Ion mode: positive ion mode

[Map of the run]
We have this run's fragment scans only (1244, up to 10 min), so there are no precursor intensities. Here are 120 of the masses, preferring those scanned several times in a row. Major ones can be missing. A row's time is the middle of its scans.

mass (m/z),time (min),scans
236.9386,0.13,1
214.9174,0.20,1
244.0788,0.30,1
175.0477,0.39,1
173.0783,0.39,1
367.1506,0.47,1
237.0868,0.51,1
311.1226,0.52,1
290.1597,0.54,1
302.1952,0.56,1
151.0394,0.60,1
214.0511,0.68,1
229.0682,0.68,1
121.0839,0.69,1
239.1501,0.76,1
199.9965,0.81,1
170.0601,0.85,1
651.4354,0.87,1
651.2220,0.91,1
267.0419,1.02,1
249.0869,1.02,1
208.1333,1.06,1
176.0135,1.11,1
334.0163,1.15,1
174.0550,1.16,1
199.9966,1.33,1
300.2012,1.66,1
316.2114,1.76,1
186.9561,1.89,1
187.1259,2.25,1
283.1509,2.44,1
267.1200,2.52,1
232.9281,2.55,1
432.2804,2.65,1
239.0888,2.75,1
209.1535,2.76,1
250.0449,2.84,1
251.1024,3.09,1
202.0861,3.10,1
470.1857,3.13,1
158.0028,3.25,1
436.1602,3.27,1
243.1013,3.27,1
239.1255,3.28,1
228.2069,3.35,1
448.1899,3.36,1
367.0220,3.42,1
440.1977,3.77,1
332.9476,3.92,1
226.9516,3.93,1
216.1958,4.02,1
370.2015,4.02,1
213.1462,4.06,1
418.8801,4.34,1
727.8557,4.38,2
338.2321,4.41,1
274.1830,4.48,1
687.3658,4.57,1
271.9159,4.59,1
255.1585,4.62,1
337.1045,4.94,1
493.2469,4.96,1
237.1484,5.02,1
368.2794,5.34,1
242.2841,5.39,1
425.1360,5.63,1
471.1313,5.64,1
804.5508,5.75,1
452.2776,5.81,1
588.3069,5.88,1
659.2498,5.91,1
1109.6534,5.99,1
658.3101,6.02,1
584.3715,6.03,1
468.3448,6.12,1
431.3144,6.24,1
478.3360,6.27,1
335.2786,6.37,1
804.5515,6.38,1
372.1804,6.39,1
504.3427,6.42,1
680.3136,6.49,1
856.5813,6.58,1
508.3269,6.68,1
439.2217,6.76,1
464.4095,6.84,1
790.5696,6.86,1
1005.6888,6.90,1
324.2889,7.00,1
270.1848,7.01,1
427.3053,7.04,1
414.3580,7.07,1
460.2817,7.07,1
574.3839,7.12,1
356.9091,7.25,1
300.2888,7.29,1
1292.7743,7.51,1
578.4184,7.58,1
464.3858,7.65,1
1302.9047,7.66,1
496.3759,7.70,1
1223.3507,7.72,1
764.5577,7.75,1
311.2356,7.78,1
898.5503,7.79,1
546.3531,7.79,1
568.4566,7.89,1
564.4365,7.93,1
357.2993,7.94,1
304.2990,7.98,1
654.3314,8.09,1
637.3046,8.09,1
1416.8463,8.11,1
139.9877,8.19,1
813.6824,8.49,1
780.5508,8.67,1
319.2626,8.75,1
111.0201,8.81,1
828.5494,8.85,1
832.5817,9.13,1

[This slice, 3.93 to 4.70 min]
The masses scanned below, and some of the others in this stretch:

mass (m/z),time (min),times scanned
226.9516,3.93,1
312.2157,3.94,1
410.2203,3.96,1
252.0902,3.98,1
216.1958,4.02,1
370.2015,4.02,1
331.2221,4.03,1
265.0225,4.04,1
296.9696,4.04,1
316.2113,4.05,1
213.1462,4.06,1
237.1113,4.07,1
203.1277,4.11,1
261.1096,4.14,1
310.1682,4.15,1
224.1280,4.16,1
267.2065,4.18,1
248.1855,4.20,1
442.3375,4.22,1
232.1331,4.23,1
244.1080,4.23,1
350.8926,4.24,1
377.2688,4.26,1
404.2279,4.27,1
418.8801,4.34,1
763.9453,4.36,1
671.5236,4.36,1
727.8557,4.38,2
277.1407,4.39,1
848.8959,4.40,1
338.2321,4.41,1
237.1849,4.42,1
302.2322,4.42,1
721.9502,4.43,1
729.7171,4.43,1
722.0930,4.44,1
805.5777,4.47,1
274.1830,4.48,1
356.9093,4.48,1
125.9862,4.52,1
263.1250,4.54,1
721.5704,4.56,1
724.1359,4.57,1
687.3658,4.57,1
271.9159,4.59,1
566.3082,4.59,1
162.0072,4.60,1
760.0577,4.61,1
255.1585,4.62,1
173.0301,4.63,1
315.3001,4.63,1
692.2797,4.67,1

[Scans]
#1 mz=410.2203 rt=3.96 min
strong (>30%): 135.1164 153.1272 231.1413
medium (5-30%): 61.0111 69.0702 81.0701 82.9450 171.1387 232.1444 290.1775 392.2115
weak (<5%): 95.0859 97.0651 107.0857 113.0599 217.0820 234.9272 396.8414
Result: Composition C18H36NO7S+; not identified further. Estimated probability 0.91.
Annotated peaks:
61.0111 C2H5S+
69.0702 C5H9+
81.0701 C6H9+
95.0859 C7H11+
97.0651 C6H9O+
107.0857 C8H11+
113.0599 C6H9O2+
135.1164 C10H15+
153.1272 C10H17O+
171.1387 C10H19O2+
231.1413 C12H23O2S+
290.1775 C14H28NO3S+
392.2115 C18H34NO6S+ loss of H2O

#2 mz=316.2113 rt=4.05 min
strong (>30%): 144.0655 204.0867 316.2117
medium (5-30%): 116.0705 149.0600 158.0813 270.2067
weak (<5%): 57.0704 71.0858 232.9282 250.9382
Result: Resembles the [M+H]+ spectrum of a known compound (CCCCCC(CC)NC(CCCC(=O)O)C(=O)O, m/z 274.2013); the precursor differs by +C2H2O. (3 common, 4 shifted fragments) So [M+H]+ of C16H29NO5. The formula is firmer than the structure.
Annotated peaks:
57.0704 C4H9+
71.0858 C5H11+
116.0705 C5H10NO2+
144.0655 C6H10NO3+
158.0813 C7H12NO3+
204.0867 C8H14NO5+
270.2067 C15H28NO3+ loss of CH2O2
316.2117 C16H30NO5+ (precursor)

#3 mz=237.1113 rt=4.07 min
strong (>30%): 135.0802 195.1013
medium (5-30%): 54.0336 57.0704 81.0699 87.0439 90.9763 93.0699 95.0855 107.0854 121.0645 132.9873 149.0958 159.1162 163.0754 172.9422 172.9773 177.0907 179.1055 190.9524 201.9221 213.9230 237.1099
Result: Composition C13H17O4+; not identified further. Estimated probability 0.97.
Annotated peaks:
57.0704 C4H9+
81.0699 C6H9+
87.0439 C4H7O2+
93.0699 C7H9+
95.0855 C7H11+
107.0854 C8H11+
121.0645 C8H9O+
135.0802 C9H11O+
149.0958 C10H13O+ loss of C3H4O3
159.1162 C12H15+ loss of CH2O4
163.0754 C10H11O2+ loss of C3H6O2
177.0907 C11H13O2+ loss of C2H4O2
195.1013 C11H15O3+ loss of C2H2O
237.1099 C13H17O4+ (precursor)

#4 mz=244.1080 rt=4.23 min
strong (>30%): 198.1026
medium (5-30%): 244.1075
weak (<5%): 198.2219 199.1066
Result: Likely formula C13H13N3O2 ([M+H]+, ion C13H14N3O2+). Estimated probability 0.87.
Annotated peaks:
198.1026 C12H12N3+ loss of CH2O2
244.1075 C13H14N3O2+ (precursor)

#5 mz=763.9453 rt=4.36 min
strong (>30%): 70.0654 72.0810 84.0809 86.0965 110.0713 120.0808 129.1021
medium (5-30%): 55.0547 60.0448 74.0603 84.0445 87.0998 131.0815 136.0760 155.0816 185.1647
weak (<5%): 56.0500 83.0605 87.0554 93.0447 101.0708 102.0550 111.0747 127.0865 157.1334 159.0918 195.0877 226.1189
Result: Low-mass fragments fit 155.0816 C7H11N2O2+, 136.0760 C8H10NO+, 131.0815 C5H11N2O2+, 129.1021 C6H13N2O+, 120.0808 C8H10N+, 110.0713 C5H8N3+, 86.0965 C5H12N+, 84.0809 C5H10N+, 84.0445 C4H6NO+, 74.0603 C3H8NO+, 72.0810 C4H10N+, 70.0654 C4H8N+, 60.0448 C2H6NO+, 55.0547 C4H7+. Commonly read as 120.0808 (phenylalanine immonium), 110.0713 (histidine immonium), 86.0965 (leucine or isoleucine immonium), though other structures fit. No formula scored well. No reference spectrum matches.

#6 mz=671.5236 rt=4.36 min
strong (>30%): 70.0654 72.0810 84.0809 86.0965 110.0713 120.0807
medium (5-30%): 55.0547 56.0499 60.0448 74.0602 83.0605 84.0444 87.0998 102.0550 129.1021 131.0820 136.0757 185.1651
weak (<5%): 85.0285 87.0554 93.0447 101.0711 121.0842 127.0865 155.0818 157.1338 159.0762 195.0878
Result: Low-mass fragments fit 136.0757 C8H10NO+, 131.0820 C5H11N2O2+, 129.1021 C6H13N2O+, 120.0807 C8H10N+, 110.0713 C5H8N3+, 102.0550 C4H8NO2+, 86.0965 C5H12N+, 84.0809 C5H10N+, 84.0444 C4H6NO+, 83.0605 C4H7N2+, 74.0602 C3H8NO+, 72.0810 C4H10N+, 70.0654 C4H8N+, 60.0448 C2H6NO+, 56.0499 C3H6N+, 55.0547 C4H7+. Commonly read as 120.0807 (phenylalanine immonium), 110.0713 (histidine immonium), 86.0965 (leucine or isoleucine immonium), though other structures fit. No formula scored well. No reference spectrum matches.

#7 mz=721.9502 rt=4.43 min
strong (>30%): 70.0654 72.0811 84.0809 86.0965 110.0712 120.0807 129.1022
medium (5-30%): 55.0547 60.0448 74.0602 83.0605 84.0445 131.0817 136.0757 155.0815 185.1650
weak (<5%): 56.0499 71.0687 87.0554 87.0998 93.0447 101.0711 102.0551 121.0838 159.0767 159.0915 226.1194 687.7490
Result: Low-mass fragments fit 155.0815 C7H11N2O2+, 136.0757 C8H10NO+, 131.0817 C5H11N2O2+, 129.1022 C6H13N2O+, 120.0807 C8H10N+, 110.0712 C5H8N3+, 86.0965 C5H12N+, 84.0809 C5H10N+, 84.0445 C4H6NO+, 83.0605 C4H7N2+, 74.0602 C3H8NO+, 72.0811 C4H10N+, 70.0654 C4H8N+, 60.0448 C2H6NO+, 55.0547 C4H7+. Commonly read as 120.0807 (phenylalanine immonium), 110.0712 (histidine immonium), 86.0965 (leucine or isoleucine immonium), though other structures fit. No formula scored well. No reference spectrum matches.

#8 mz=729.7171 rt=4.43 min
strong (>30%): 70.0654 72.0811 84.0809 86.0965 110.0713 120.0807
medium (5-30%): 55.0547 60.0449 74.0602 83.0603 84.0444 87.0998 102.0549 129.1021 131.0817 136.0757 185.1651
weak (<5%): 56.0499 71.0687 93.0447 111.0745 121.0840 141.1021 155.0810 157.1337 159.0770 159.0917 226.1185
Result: Low-mass fragments fit 136.0757 C8H10NO+, 131.0817 C5H11N2O2+, 129.1021 C6H13N2O+, 120.0807 C8H10N+, 110.0713 C5H8N3+, 102.0549 C4H8NO2+, 86.0965 C5H12N+, 84.0809 C5H10N+, 84.0444 C4H6NO+, 83.0603 C4H7N2+, 74.0602 C3H8NO+, 72.0811 C4H10N+, 70.0654 C4H8N+, 60.0449 C2H6NO+, 55.0547 C4H7+. Commonly read as 120.0807 (phenylalanine immonium), 110.0713 (histidine immonium), 86.0965 (leucine or isoleucine immonium), though other structures fit. No formula scored well. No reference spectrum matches.

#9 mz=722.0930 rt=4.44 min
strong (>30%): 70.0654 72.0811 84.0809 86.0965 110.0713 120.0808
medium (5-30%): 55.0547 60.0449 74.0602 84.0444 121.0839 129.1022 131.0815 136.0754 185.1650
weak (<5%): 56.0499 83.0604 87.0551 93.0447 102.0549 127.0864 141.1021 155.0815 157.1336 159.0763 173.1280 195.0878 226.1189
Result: Low-mass fragments fit 136.0754 C8H10NO+, 131.0815 C5H11N2O2+, 129.1022 C6H13N2O+, 120.0808 C8H10N+, 110.0713 C5H8N3+, 86.0965 C5H12N+, 84.0809 C5H10N+, 84.0444 C4H6NO+, 74.0602 C3H8NO+, 72.0811 C4H10N+, 70.0654 C4H8N+, 60.0449 C2H6NO+, 55.0547 C4H7+. Commonly read as 120.0808 (phenylalanine immonium), 110.0713 (histidine immonium), 86.0965 (leucine or isoleucine immonium), though other structures fit. No formula scored well. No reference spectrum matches.

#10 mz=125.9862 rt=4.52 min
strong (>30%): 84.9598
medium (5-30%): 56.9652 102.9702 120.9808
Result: Likely calcium adduct ion: CaC3H4NO2+. Estimated probability 0.65.

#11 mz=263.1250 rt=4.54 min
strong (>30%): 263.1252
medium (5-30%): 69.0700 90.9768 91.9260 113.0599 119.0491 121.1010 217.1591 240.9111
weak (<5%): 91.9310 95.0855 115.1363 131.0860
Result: Ion formula probably C13H20NaO4+. This ion alone may not settle the call.

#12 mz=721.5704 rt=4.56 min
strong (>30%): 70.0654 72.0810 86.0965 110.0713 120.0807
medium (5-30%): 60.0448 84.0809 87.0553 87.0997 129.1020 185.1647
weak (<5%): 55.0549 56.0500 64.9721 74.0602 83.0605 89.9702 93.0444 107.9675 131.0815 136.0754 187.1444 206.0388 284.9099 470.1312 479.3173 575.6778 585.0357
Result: Low-mass fragments fit 129.1020 C6H13N2O+, 120.0807 C8H10N+, 110.0713 C5H8N3+, 87.0553 C3H7N2O+, 86.0965 C5H12N+, 84.0809 C5H10N+, 72.0810 C4H10N+, 70.0654 C4H8N+, 60.0448 C2H6NO+. Commonly read as 120.0807 (phenylalanine immonium), 110.0713 (histidine immonium), 86.0965 (leucine or isoleucine immonium), though other structures fit. No formula scored well. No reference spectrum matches.

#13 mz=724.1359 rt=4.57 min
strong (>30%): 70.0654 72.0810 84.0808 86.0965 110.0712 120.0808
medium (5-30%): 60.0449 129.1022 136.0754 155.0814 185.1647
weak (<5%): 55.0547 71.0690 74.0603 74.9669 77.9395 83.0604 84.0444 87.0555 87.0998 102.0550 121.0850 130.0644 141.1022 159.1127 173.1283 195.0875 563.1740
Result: Low-mass fragments fit 155.0814 C7H11N2O2+, 136.0754 C8H10NO+, 129.1022 C6H13N2O+, 120.0808 C8H10N+, 110.0712 C5H8N3+, 86.0965 C5H12N+, 84.0808 C5H10N+, 72.0810 C4H10N+, 70.0654 C4H8N+, 60.0449 C2H6NO+. Commonly read as 120.0808 (phenylalanine immonium), 110.0712 (histidine immonium), 86.0965 (leucine or isoleucine immonium), though other structures fit. No formula scored well. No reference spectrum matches.

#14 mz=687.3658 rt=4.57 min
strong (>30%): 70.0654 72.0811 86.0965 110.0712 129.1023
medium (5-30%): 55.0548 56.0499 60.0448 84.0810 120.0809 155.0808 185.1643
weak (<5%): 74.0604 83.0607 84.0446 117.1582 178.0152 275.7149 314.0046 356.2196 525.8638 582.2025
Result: Low-mass fragments fit 129.1023 C6H13N2O+, 120.0809 C8H10N+, 110.0712 C5H8N3+, 86.0965 C5H12N+, 84.0810 C5H10N+, 72.0811 C4H10N+, 70.0654 C4H8N+, 60.0448 C2H6NO+, 56.0499 C3H6N+, 55.0548 C4H7+. Commonly read as 120.0809 (phenylalanine immonium), 110.0712 (histidine immonium), 86.0965 (leucine or isoleucine immonium), though other structures fit. No formula scored well. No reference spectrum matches.

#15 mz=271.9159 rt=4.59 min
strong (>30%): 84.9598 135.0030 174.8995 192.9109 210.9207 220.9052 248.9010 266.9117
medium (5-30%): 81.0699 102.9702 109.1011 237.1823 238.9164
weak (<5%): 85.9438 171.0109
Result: Likely inorganic or metal-containing ion. Estimated probability 0.80.

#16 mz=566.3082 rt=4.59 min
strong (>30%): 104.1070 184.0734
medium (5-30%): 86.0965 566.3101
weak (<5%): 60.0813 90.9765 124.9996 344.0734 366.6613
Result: Ion formula probably C26H49NO10P+. Estimated probability 0.63.
Annotated peaks:
86.0965 C5H12N+
104.1070 C5H14NO+
184.0734 C5H15NO4P+
566.3101 C26H49NO10P+ (precursor)

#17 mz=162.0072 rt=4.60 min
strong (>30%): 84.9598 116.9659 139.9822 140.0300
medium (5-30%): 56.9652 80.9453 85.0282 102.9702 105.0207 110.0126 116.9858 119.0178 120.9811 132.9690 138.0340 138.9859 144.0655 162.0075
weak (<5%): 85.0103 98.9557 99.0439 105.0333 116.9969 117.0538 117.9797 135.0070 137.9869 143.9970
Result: Likely inorganic or metal-containing ion. This scan alone may not settle the call. Estimated probability 0.78.

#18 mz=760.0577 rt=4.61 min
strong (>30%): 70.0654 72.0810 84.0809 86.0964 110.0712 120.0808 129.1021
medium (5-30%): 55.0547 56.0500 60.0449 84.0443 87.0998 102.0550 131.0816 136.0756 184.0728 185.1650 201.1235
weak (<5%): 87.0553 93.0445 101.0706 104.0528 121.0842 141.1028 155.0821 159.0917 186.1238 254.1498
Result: Low-mass fragments fit 136.0756 C8H10NO+, 131.0816 C5H11N2O2+, 129.1021 C6H13N2O+, 120.0808 C8H10N+, 110.0712 C5H8N3+, 102.0550 C4H8NO2+, 86.0964 C5H12N+, 84.0809 C5H10N+, 84.0443 C4H6NO+, 72.0810 C4H10N+, 70.0654 C4H8N+, 60.0449 C2H6NO+, 56.0500 C3H6N+, 55.0547 C4H7+. Commonly read as 120.0808 (phenylalanine immonium), 110.0712 (histidine immonium), 84.0809 (lysine or pipecolate immonium), though other structures fit. No formula scored well. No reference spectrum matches.

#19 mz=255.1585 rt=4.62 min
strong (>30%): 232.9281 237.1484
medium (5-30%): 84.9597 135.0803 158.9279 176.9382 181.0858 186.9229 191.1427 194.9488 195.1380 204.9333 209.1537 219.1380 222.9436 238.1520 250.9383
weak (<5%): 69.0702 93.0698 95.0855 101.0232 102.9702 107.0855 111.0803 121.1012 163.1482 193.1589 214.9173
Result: Likely formula C14H22O4 ([M+H]+, ion C14H23O4+). This scan alone may not settle the call. Estimated probability 0.83.
Annotated peaks:
95.0855 C7H11+
135.0803 C9H11O+
181.0858 C10H13O3+ loss of C4H10O
191.1427 C13H19O+ loss of CH2O2 + H2O
195.1380 C12H19O2+ loss of C2H4O2
209.1537 C13H21O2+ loss of CH2O2
219.1380 C14H19O2+ loss of 2 H2O
237.1484 C14H21O3+ loss of H2O

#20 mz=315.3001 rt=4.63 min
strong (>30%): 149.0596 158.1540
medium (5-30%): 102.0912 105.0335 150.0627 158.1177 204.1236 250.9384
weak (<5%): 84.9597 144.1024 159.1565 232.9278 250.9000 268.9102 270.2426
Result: Ion formula probably C18H39N2O2+. Estimated probability 0.62.
Annotated peaks:
102.0912 C5H12NO+
158.1177 C8H16NO2+
158.1540 C9H20NO+

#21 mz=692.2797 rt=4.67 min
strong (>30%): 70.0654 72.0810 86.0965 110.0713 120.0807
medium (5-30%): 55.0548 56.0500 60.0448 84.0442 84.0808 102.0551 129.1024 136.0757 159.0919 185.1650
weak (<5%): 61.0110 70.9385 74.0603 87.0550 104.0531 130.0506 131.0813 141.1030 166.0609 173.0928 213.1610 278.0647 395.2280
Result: Low-mass fragments fit 159.0919 C10H11N2+, 136.0757 C8H10NO+, 129.1024 C6H13N2O+, 120.0807 C8H10N+, 110.0713 C5H8N3+, 102.0551 C4H8NO2+, 86.0965 C5H12N+, 84.0808 C5H10N+, 84.0442 C4H6NO+, 72.0810 C4H10N+, 70.0654 C4H8N+, 60.0448 C2H6NO+, 56.0500 C3H6N+, 55.0548 C4H7+. Commonly read as 136.0757 (tyrosine immonium), 120.0807 (phenylalanine immonium), 110.0713 (histidine immonium), though other structures fit. No formula scored well. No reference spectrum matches.

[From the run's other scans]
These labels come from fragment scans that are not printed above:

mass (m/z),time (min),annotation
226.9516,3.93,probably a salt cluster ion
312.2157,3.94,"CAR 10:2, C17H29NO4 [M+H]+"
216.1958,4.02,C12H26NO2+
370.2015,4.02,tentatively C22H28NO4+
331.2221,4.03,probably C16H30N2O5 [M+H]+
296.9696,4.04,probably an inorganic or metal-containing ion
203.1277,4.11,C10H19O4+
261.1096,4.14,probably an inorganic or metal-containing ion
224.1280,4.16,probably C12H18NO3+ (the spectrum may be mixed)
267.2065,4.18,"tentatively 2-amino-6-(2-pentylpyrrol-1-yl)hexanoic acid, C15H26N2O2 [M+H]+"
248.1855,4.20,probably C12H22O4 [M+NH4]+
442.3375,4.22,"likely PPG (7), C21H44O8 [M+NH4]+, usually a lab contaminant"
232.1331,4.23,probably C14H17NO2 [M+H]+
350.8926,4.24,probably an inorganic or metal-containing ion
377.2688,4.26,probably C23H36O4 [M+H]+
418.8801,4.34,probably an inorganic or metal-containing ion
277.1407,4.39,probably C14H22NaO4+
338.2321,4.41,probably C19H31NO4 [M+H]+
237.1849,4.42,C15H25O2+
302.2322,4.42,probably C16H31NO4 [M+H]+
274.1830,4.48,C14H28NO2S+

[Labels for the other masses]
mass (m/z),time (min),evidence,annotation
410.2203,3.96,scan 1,C18H36NO7S+
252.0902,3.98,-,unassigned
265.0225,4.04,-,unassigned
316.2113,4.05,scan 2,probably C16H29NO5 [M+H]+
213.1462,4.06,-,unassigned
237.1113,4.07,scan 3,C13H17O4+
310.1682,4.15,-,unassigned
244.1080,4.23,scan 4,probably C13H13N3O2 [M+H]+
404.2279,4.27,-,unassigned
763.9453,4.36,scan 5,unassigned
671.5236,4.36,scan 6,unassigned
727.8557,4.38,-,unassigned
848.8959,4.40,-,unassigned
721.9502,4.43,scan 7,unassigned
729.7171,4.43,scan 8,unassigned
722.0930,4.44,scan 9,unassigned
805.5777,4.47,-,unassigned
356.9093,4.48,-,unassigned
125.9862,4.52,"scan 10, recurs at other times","probably a calcium adduct ion (perhaps background, or a peak's tail)"
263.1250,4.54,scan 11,tentatively C13H20NaO4+
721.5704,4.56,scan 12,unassigned
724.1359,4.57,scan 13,unassigned
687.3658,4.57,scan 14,unassigned
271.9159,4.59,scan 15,probably an inorganic or metal-containing ion
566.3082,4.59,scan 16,tentatively C26H49NO10P+
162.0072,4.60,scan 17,probably an inorganic or metal-containing ion
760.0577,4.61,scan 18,unassigned
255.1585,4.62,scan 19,probably C14H22O4 [M+H]+
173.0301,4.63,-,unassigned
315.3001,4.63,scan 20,tentatively C18H39N2O2+
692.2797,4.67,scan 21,unassigned